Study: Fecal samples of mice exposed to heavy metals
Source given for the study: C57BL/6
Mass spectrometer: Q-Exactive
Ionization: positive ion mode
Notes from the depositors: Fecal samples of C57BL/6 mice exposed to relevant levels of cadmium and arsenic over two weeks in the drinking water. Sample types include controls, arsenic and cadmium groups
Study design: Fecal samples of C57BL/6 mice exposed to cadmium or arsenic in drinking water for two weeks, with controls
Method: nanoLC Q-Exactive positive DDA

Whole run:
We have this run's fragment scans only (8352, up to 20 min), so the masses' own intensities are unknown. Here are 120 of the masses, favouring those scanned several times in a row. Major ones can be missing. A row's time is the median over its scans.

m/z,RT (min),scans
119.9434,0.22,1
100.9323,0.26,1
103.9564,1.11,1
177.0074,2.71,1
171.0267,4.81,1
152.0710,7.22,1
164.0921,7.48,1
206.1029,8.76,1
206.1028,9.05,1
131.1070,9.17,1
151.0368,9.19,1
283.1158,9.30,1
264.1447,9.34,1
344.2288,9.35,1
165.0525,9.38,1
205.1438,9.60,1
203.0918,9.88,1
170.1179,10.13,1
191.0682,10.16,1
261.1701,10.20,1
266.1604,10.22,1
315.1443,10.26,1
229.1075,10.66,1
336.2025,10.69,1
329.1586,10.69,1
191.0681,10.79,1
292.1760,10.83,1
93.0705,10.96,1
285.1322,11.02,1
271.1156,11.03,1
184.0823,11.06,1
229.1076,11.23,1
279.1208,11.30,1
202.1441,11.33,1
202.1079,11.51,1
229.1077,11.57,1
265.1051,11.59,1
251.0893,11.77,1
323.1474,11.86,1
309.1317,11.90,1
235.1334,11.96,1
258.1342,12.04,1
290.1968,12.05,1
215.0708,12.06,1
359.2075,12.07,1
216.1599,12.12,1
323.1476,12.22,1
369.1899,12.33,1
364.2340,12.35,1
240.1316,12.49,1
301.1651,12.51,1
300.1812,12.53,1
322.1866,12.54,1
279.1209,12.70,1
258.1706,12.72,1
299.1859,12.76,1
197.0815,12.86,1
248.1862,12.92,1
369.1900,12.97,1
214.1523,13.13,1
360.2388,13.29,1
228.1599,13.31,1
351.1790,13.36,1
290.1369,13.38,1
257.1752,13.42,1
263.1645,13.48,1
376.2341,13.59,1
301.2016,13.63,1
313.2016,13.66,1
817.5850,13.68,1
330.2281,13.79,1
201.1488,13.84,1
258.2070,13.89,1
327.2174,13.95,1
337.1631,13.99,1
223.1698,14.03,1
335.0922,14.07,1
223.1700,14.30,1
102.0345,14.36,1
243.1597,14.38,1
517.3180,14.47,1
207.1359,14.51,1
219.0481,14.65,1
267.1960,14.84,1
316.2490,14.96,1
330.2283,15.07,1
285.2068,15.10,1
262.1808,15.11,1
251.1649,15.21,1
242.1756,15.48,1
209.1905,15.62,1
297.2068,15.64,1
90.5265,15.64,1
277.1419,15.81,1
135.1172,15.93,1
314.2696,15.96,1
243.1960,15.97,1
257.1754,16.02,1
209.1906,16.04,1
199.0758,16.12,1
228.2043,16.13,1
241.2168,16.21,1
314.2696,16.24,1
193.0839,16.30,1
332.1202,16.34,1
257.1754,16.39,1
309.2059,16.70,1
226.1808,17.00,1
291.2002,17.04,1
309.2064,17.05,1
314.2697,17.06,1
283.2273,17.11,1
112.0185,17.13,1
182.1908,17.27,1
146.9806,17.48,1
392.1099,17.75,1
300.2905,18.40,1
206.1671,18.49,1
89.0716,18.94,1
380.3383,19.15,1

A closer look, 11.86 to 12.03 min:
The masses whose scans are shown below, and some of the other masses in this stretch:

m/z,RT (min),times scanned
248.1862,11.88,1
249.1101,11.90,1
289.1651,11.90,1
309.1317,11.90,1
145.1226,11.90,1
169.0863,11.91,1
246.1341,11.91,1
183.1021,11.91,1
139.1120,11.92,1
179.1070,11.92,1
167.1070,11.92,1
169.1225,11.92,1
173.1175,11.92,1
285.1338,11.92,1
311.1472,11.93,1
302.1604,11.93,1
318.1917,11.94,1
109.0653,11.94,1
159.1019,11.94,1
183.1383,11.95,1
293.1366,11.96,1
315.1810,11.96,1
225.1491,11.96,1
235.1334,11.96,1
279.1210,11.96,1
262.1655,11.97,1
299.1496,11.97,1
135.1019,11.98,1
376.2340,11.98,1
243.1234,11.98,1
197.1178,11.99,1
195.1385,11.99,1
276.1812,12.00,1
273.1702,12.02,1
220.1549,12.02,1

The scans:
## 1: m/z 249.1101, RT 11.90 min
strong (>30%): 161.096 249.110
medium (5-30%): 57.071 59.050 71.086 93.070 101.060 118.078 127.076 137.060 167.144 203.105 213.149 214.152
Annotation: Likely formula C12H18O4 ([M+Na]+, ion C12H18NaO4+).
Peaks:
249.110 = precursor
203.105 = C11H16NaO2+ (CH2O2 lost)
161.096 = C11H13O+
137.060 = C8H9O2+
127.076 = C7H11O2+
118.078 = C9H10+•
101.060 = C5H9O2+
93.070 = C7H9+
71.086 = C5H11+
59.050 = C3H7O+
57.071 = C4H9+

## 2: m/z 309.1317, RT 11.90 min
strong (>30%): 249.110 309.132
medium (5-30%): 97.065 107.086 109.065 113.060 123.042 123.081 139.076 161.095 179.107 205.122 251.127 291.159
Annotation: Ion formula C14H22NaO6+; adduct and structure open. Another ion of the same compound would help confirm this.
Peaks:
309.132 = precursor
251.127 = C12H20NaO4+ (C2H2O2 lost)
249.110 = C12H18NaO4+ (C2H4O2 lost)
205.122 = C11H18NaO2+
179.107 = C11H15O2+
161.095 = C9H14NaO+
139.076 = C8H11O2+
123.042 = C5H8NaO2+
113.060 = C6H9O2+
109.065 = C7H9O+
107.086 = C8H11+
97.065 = C6H9O+

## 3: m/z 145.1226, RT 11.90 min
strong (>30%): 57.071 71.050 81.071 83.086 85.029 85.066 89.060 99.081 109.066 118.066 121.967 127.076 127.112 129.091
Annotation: Likely formula C8H16O2 ([M+H]+, ion C8H17O2+).
Peaks:
129.091 = C7H13O2+ (CH4 lost)
127.112 = C8H15O+ (H2O lost)
99.081 = C6H11O+ (C2H6O lost)
85.066 = C5H9O+ (C3H8O lost)
83.086 = C6H11+ (C2H6O2 lost)
81.071 = C6H9+
71.050 = C4H7O+ (C4H10O lost)
57.071 = C4H9+ (C4H8O2 lost)

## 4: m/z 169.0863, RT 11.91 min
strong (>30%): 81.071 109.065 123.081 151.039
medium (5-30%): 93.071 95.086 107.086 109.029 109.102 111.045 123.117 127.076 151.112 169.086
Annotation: Ion formula C9H13O3+; adduct and structure open.
Peaks:
169.086 = precursor
127.076 = C7H11O2+ (C2H2O lost)
111.045 = C6H7O2+ (C3H6O lost)
109.065 = C7H9O+ (C2H4O2 lost)
109.029 = C6H5O2+ (C3H8O lost)
107.086 = C8H11+ (CH2O3 lost)
95.086 = C7H11+ (C2H2O3 lost)
93.071 = C7H9+ (C2H4O3 lost)
81.071 = C6H9+ (C3H4O3 lost)
Ranked candidates for C9H12O3 [M+H]+:
3-methyl-2-(3-oxobutyl)-2H-furan-5-one, CC(=O)CCC1OC(=O)C=C1C (0.09)
Epoxyoxophorone, CC1(C)CC(=O)C2OC2(C)C1=O (0.04)
2-(3-oxobutyl)cyclopentane-1,3-dione, CC(=O)CCC1C(=O)CCC1=O (0.03)
CC(=O)CCC1=C(C)COC1=O (in silico) (0.03)
something else (0.81)

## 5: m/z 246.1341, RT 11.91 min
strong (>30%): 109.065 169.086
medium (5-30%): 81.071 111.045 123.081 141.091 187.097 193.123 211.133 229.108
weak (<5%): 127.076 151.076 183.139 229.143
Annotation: Likely formula C11H16O5 ([M+NH4]+, ion C11H20NO5+).
Peaks:
229.108 = C11H17O5+ (NH3 lost)
187.097 = C9H15O4+ (C2H5NO lost)
169.086 = C9H13O3+ (C2H7NO2 lost)
141.091 = C8H13O2+
127.076 = C7H11O2+
111.045 = C6H7O2+
109.065 = C7H9O+
81.071 = C6H9+

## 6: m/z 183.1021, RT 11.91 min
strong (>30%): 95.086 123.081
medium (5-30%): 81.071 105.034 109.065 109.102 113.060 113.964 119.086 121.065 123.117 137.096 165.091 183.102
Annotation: Level 3: related to the [M+H]+ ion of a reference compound, COc1ccc(OC)c(CCN)c1, with +O -HN (+0.9840 Da). Likely C10H14O3, observed as [M+H]+. The scaffold is a hypothesis.
Peaks:
183.102 = precursor
165.091 = C10H13O2+ (H2O lost)
137.096 = C9H13O+ (CH2O2 lost)
121.065 = C8H9O+ (C2H6O2 lost)
119.086 = C9H11+ (CH2O2 + H2O lost)
113.060 = C6H9O2+ (C4H6O lost)
109.102 = C8H13+ (C2H2O3 lost)
109.065 = C7H9O+ (C3H6O2 lost)
105.034 = C7H5O+
95.086 = C7H11+ (C3H4O3 lost)
81.071 = C6H9+

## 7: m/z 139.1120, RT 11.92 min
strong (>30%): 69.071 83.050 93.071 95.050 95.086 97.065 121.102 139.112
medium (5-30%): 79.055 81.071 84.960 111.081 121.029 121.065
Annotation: Ion formula C9H15O+; adduct and structure open.
Peaks:
139.112 = precursor
121.102 = C9H13+ (H2O lost)
111.081 = C7H11O+ (C2H4 lost)
97.065 = C6H9O+ (C3H6 lost)
95.086 = C7H11+ (C2H4O lost)
95.050 = C6H7O+ (C3H8 lost)
93.071 = C7H9+ (C2H6O lost)
83.050 = C5H7O+ (C4H8 lost)
81.071 = C6H9+ (C3H6O lost)
79.055 = C6H7+ (C3H8O lost)
69.071 = C5H9+ (C4H6O lost)

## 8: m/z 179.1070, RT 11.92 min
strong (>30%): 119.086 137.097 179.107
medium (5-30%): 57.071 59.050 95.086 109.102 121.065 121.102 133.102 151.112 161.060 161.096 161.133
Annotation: Ion formula C11H15O2+; adduct and structure open.
Peaks:
179.107 = precursor
161.096 = C11H13O+ (H2O lost)
151.112 = C10H15O+ (CO lost)
137.097 = C9H13O+ (C2H2O lost)
133.102 = C10H13+ (CH2O2 lost)
121.102 = C9H13+ (C2H2O2 lost)
121.065 = C8H9O+ (C3H6O lost)
119.086 = C9H11+ (C2H4O2 lost)
109.102 = C8H13+ (C3H2O2 lost)
95.086 = C7H11+ (C4H4O2 lost)
59.050 = C3H7O+
57.071 = C4H9+

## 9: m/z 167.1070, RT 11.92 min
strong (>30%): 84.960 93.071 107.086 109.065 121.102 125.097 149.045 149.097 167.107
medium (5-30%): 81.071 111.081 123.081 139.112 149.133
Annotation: Ion formula C10H15O2+; adduct and structure open.
Peaks:
167.107 = precursor
149.097 = C10H13O+ (H2O lost)
139.112 = C9H15O+ (CO lost)
125.097 = C8H13O+ (C2H2O lost)
121.102 = C9H13+ (CH2O2 lost)
111.081 = C7H11O+ (C3H4O lost)
109.065 = C7H9O+ (C3H6O lost)
107.086 = C8H11+ (C2H4O2 lost)
93.071 = C7H9+ (C3H6O2 lost)
81.071 = C6H9+ (C4H6O2 lost)

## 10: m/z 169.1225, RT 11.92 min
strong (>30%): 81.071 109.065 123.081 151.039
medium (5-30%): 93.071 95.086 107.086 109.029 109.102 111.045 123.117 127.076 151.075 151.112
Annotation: Likely formula C10H16O2 ([M+H]+, ion C10H17O2+).
Peaks:
151.112 = C10H15O+ (H2O lost)
127.076 = C7H11O2+ (C3H6 lost)
123.117 = C9H15+ (CH2O2 lost)
111.045 = C6H7O2+ (C4H10 lost)
109.102 = C8H13+ (C2H4O2 lost)
109.065 = C7H9O+ (C3H8O lost)
107.086 = C8H11+ (C2H6O2 lost)
95.086 = C7H11+ (C3H6O2 lost)
93.071 = C7H9+ (C3H8O2 lost)
81.071 = C6H9+ (C4H8O2 lost)
Ranked candidates for C10H16O2 [M+H]+:
diosphenol, CC1=C(O)C(=O)C(C(C)C)CC1 (0.11)
Geranic acid, CC(C)=CCCC(C)=CC(=O)O (0.05)
Massoia lactone, CCCCCC1CC=CC(=O)O1 (0.04)
something else (0.80)

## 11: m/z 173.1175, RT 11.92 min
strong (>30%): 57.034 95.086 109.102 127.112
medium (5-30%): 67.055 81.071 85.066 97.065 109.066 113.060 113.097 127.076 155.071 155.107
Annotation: Likely formula C9H16O3 ([M+H]+, ion C9H17O3+).
Peaks:
155.107 = C9H15O2+ (H2O lost)
127.112 = C8H15O+ (CH2O2 lost)
127.076 = C7H11O2+ (C2H6O lost)
113.097 = C7H13O+ (C2H4O2 lost)
113.060 = C6H9O2+ (C3H8O lost)
109.102 = C8H13+ (CH2O2 + H2O lost)
109.066 = C7H9O+
97.065 = C6H9O+ (C3H8O2 lost)
95.086 = C7H11+ (C2H6O3 lost)
85.066 = C5H9O+ (C4H8O2 lost)
81.071 = C6H9+ (C3H8O3 lost)
67.055 = C5H7+
57.034 = C3H5O+

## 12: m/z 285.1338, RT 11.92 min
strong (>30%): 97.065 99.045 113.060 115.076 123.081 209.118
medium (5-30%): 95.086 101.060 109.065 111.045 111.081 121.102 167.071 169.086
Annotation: Ion formula probably C14H21O6+.
Peaks:
209.118 = C12H17O3+ (C2H4O3 lost)
169.086 = C9H13O3+
167.071 = C9H11O3+
121.102 = C9H13+
115.076 = C6H11O2+
113.060 = C6H9O2+
111.081 = C7H11O+
111.045 = C6H7O2+
109.065 = C7H9O+
101.060 = C5H9O2+
99.045 = C5H7O2+
97.065 = C6H9O+
95.086 = C7H11+

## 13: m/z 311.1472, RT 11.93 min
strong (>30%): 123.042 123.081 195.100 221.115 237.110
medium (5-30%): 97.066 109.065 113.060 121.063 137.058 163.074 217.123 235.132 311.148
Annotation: Ion formula probably C14H24NaO6+.
Peaks:
311.148 = precursor
237.110 = C11H18NaO4+ (C3H6O2 lost)
235.132 = C12H20NaO3+ (C2H4O3 lost)
221.115 = C11H18NaO3+ (C3H6O3 lost)
217.123 = C14H17O2+
195.100 = C9H16NaO3+
163.074 = C8H12NaO2+
137.058 = C6H10NaO2+
123.042 = C5H8NaO2+
121.063 = C6H10NaO+
113.060 = C6H9O2+
109.065 = C7H9O+
97.066 = C6H9O+

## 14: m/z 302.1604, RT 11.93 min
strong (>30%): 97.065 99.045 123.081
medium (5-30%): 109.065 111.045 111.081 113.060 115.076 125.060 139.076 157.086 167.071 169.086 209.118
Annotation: Likely formula C14H20O6 ([M+NH4]+, ion C14H24NO6+).
Peaks:
209.118 = C12H17O3+ (C2H7NO3 lost)
169.086 = C9H13O3+
167.071 = C9H11O3+
157.086 = C8H13O3+
139.076 = C8H11O2+
125.060 = C7H9O2+
115.076 = C6H11O2+
113.060 = C6H9O2+
111.081 = C7H11O+
111.045 = C6H7O2+
109.065 = C7H9O+
99.045 = C5H7O2+
97.065 = C6H9O+

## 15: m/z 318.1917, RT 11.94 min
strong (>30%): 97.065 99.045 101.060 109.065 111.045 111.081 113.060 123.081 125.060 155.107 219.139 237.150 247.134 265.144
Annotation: Likely formula C15H24O6 ([M+NH4]+, ion C15H28NO6+).
Peaks:
265.144 = C15H21O4+ (2 H2O + NH3 lost)
247.134 = C15H19O3+
237.150 = C14H21O3+
219.139 = C14H19O2+
155.107 = C9H15O2+
125.060 = C7H9O2+
113.060 = C6H9O2+
111.081 = C7H11O+
111.045 = C6H7O2+
109.065 = C7H9O+
101.060 = C5H9O2+
99.045 = C5H7O2+
97.065 = C6H9O+

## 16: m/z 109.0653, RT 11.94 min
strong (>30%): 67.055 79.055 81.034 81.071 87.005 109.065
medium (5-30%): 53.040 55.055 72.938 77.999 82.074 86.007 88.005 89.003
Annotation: Likely formula C7H8O ([M+H]+, ion C7H9O+).
Peaks:
109.065 = precursor
81.071 = C6H9+ (CO lost)
81.034 = C5H5O+ (C2H4 lost)
79.055 = C6H7+ (CH2O lost)
67.055 = C5H7+ (C2H2O lost)
55.055 = C4H7+ (C3H2O lost)
53.040 = C4H5+ (C3H4O lost)
Ranked candidates for C7H8O [M+H]+:
2-Allylfuran, C=CCc1ccco1 (0.06)
3-prop-2-enylfuran, C=CCc1ccoc1 (0.04)
something else (0.90)

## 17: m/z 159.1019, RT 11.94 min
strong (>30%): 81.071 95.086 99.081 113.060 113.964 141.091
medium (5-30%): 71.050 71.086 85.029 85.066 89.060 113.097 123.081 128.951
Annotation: Ion formula C8H15O3+; adduct and structure open.
Peaks:
141.091 = C8H13O2+ (H2O lost)
113.097 = C7H13O+ (CH2O2 lost)
113.060 = C6H9O2+ (C2H6O lost)
99.081 = C6H11O+ (C2H4O2 lost)
95.086 = C7H11+ (CH2O2 + H2O lost)
89.060 = C4H9O2+ (C4H6O lost)
85.066 = C5H9O+ (C3H6O2 lost)
85.029 = C4H5O2+ (C4H10O lost)
81.071 = C6H9+ (C2H6O3 lost)
71.086 = C5H11+ (C3H4O3 lost)
71.050 = C4H7O+ (C4H8O2 lost)

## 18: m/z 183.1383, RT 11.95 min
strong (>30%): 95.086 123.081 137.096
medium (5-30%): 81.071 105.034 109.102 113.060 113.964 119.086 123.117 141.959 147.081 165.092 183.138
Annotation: Likely formula C11H18O2 ([M+H]+, ion C11H19O2+).
Peaks:
183.138 = precursor
137.096 = C9H13O+ (C2H6O lost)
123.117 = C9H15+ (C2H4O2 lost)
119.086 = C9H11+
113.060 = C6H9O2+ (C5H10 lost)
109.102 = C8H13+ (C3H6O2 lost)
95.086 = C7H11+ (C4H8O2 lost)
81.071 = C6H9+

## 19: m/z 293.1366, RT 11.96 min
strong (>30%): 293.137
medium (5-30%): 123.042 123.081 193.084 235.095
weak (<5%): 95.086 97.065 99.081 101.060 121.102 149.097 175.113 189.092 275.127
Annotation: Likely formula C14H22O5 ([M+Na]+, ion C14H22NaO5+).
Peaks:
293.137 = precursor
275.127 = C14H20NaO4+ (H2O lost)
235.095 = C11H16NaO4+ (C3H6O lost)
193.084 = C9H14NaO3+
189.092 = C12H13O2+
175.113 = C12H15O+
149.097 = C10H13O+
123.042 = C5H8NaO2+
121.102 = C9H13+
101.060 = C5H9O2+
99.081 = C6H11O+
97.065 = C6H9O+
95.086 = C7H11+

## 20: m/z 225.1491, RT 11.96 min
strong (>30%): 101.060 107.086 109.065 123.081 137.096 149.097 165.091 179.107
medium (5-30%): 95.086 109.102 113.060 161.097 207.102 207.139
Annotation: Ion formula C13H21O3+; adduct and structure open.
Peaks:
207.139 = C13H19O2+ (H2O lost)
179.107 = C11H15O2+ (C2H6O lost)
165.091 = C10H13O2+ (C3H8O lost)
161.097 = C11H13O+
149.097 = C10H13O+ (C3H8O2 lost)
137.096 = C9H13O+ (C4H8O2 lost)
113.060 = C6H9O2+
109.102 = C8H13+
109.065 = C7H9O+
107.086 = C8H11+
101.060 = C5H9O2+
95.086 = C7H11+

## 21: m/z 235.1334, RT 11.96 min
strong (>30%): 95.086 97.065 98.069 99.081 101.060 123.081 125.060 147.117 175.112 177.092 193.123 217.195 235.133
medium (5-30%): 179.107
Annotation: Ion formula C14H19O3+; adduct and structure open.
Peaks:
235.133 = precursor
193.123 = C12H17O2+ (C2H2O lost)
179.107 = C11H15O2+ (C3H4O lost)
177.092 = C11H13O2+ (C3H6O lost)
175.112 = C12H15O+ (C2H4O2 lost)
147.117 = C11H15+ (C3H4O3 lost)
125.060 = C7H9O2+
101.060 = C5H9O2+
99.081 = C6H11O+
97.065 = C6H9O+
95.086 = C7H11+

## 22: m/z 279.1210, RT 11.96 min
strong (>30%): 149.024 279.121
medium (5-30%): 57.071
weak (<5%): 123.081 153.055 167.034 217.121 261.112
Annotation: Ion formula C13H20NaO5+; adduct and structure open. Another ion of the same compound would help confirm this.
Peaks:
279.121 = precursor
149.024 = C8H5O3+
57.071 = C4H9+

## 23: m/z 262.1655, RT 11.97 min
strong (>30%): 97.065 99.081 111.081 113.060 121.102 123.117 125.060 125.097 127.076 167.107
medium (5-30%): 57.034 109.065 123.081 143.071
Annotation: Likely formula C12H20O5 ([M+NH4]+, ion C12H24NO5+).
Peaks:
167.107 = C10H15O2+
143.071 = C7H11O3+
127.076 = C7H11O2+
125.097 = C8H13O+
125.060 = C7H9O2+
123.117 = C9H15+
121.102 = C9H13+
113.060 = C6H9O2+
111.081 = C7H11O+
109.065 = C7H9O+
99.081 = C6H11O+
97.065 = C6H9O+
57.034 = C3H5O+

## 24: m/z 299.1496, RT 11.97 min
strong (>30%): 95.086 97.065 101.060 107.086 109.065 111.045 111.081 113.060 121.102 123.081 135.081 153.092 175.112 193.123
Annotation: Likely formula C15H22O6 ([M+H]+, ion C15H23O6+).
Peaks:
193.123 = C12H17O2+
175.112 = C12H15O+
153.092 = C9H13O2+
135.081 = C9H11O+
121.102 = C9H13+
113.060 = C6H9O2+
111.081 = C7H11O+
111.045 = C6H7O2+
109.065 = C7H9O+
107.086 = C8H11+
101.060 = C5H9O2+
97.065 = C6H9O+
95.086 = C7H11+

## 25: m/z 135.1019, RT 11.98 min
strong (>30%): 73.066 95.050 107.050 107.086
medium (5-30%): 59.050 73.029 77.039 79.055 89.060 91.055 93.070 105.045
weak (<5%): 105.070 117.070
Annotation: Ion formula C6H15O3+; adduct and structure open.

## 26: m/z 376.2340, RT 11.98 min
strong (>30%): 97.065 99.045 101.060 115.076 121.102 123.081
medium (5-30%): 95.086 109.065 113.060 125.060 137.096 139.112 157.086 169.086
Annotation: Likely formula C18H30O7 ([M+NH4]+, ion C18H34NO7+).
Peaks:
169.086 = C9H13O3+
157.086 = C8H13O3+
139.112 = C9H15O+
137.096 = C9H13O+
125.060 = C7H9O2+
121.102 = C9H13+
115.076 = C6H11O2+
113.060 = C6H9O2+
109.065 = C7H9O+
101.060 = C5H9O2+
99.045 = C5H7O2+
97.065 = C6H9O+
95.086 = C7H11+

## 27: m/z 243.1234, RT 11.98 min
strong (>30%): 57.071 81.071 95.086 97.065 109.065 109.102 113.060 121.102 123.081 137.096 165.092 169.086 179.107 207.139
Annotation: Ion formula C12H19O5+; adduct and structure open.
Peaks:
179.107 = C11H15O2+ (CH2O2 + H2O lost)
169.086 = C9H13O3+ (C3H6O2 lost)
165.092 = C10H13O2+ (C2H6O3 lost)
137.096 = C9H13O+
121.102 = C9H13+
113.060 = C6H9O2+
109.102 = C8H13+
109.065 = C7H9O+
97.065 = C6H9O+
95.086 = C7H11+
81.071 = C6H9+
57.071 = C4H9+

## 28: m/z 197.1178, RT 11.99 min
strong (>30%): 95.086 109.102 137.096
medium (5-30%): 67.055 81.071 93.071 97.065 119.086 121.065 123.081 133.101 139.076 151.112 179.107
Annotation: Ion formula C11H17O3+; adduct and structure open.
Peaks:
179.107 = C11H15O2+ (H2O lost)
151.112 = C10H15O+ (CH2O2 lost)
139.076 = C8H11O2+ (C3H6O lost)
137.096 = C9H13O+ (C2H4O2 lost)
133.101 = C10H13+ (CH2O2 + H2O lost)
121.065 = C8H9O+ (C3H8O2 lost)
119.086 = C9H11+ (C2H6O3 lost)
109.102 = C8H13+ (C3H4O3 lost)
97.065 = C6H9O+
95.086 = C7H11+
93.071 = C7H9+
81.071 = C6H9+
67.055 = C5H7+

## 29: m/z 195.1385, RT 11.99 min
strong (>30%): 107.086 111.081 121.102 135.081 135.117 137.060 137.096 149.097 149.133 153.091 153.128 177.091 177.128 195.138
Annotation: Ion formula C12H19O2+; adduct and structure open.
Peaks:
195.138 = precursor
177.128 = C12H17O+ (H2O lost)
153.128 = C10H17O+ (C2H2O lost)
153.091 = C9H13O2+ (C3H6 lost)
149.133 = C11H17+ (CH2O2 lost)
149.097 = C10H13O+ (C2H6O lost)
137.096 = C9H13O+ (C3H6O lost)
137.060 = C8H9O2+ (C4H10 lost)
135.117 = C10H15+ (C2H4O2 lost)
135.081 = C9H11O+ (C3H8O lost)
121.102 = C9H13+ (C3H6O2 lost)
111.081 = C7H11O+ (C5H8O lost)
107.086 = C8H11+ (C4H8O2 lost)

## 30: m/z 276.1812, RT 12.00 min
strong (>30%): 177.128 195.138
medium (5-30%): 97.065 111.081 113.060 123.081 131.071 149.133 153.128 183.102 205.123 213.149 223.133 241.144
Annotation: Likely formula C13H22O5 ([M+NH4]+, ion C13H26NO5+).
Peaks:
241.144 = C13H21O4+ (H2O + NH3 lost)
223.133 = C13H19O3+ (2 H2O + NH3 lost)
213.149 = C12H21O3+ (CH5NO2 lost)
205.123 = C13H17O2+
195.138 = C12H19O2+
183.102 = C10H15O3+
177.128 = C12H17O+
153.128 = C10H17O+
149.133 = C11H17+
131.071 = C6H11O3+
113.060 = C6H9O2+
111.081 = C7H11O+
97.065 = C6H9O+

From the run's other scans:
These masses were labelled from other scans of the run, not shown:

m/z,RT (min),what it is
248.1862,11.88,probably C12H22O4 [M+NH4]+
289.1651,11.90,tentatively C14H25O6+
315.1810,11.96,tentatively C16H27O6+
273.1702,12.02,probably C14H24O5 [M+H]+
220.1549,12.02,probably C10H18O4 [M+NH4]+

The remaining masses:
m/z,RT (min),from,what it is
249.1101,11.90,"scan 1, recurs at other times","probably C12H18O4 [M+Na]+ (perhaps background, or a peak's tail)"
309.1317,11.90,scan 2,probably C14H22NaO6+
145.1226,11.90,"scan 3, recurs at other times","probably C8H16O2 [M+H]+ (perhaps background, or a peak's tail)"
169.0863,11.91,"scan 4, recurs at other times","C9H13O3+ (perhaps background, or a peak's tail)"
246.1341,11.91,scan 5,probably C11H16O5 [M+NH4]+
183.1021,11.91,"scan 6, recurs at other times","probably C10H14O3 [M+H]+ (perhaps background, or a peak's tail)"
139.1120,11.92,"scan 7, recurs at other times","C9H15O+ (perhaps background, or a peak's tail)"
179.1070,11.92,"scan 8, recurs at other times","C11H15O2+ (perhaps background, or a peak's tail)"
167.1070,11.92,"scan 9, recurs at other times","C10H15O2+ (perhaps background, or a peak's tail)"
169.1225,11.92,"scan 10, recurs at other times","probably C10H16O2 [M+H]+ (perhaps background, or a peak's tail)"
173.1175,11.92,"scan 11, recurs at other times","probably C9H16O3 [M+H]+ (perhaps background, or a peak's tail)"
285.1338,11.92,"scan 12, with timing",probably [M+H]+ of the molecule that gives 302.1604 (C14H20O6)
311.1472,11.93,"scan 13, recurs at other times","tentatively C14H24NaO6+ (perhaps background, or a peak's tail)"
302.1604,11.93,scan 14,probably C14H20O6 [M+NH4]+
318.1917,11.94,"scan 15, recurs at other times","probably C15H24O6 [M+NH4]+ (perhaps background, or a peak's tail)"
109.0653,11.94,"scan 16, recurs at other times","probably C7H8O [M+H]+ (perhaps background, or a peak's tail)"
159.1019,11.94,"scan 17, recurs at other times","C8H15O3+ (perhaps background, or a peak's tail)"
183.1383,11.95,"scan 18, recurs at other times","probably C11H18O2 [M+H]+ (perhaps background, or a peak's tail)"
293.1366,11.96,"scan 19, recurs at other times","probably C14H22O5 [M+Na]+ (perhaps background, or a peak's tail)"
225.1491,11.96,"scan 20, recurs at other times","C13H21O3+ (perhaps background, or a peak's tail)"
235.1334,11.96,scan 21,C14H19O3+
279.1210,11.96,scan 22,"probably C13H20NaO5+, in a PEG-type series, so probably a contaminant"
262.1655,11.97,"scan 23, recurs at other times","probably C12H20O5 [M+NH4]+ (perhaps background, or a peak's tail)"
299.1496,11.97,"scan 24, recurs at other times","probably C15H22O6 [M+H]+ (perhaps background, or a peak's tail)"
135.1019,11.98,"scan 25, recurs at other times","probably C6H15O3+ (perhaps background, or a peak's tail)"
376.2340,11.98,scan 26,probably C18H30O7 [M+NH4]+
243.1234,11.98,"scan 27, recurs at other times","C12H19O5+ (perhaps background, or a peak's tail)"
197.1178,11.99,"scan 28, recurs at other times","C11H17O3+ (perhaps background, or a peak's tail)"
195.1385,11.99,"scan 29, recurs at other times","C12H19O2+ (perhaps background, or a peak's tail)"
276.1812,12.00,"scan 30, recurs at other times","probably C13H22O5 [M+NH4]+ (perhaps background, or a peak's tail)"

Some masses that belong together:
- At 11.93 min, 2 masses probably come from one molecule, C14H20O6: 302.1604 [M+NH4]+ and 285.1338 [M+H]+.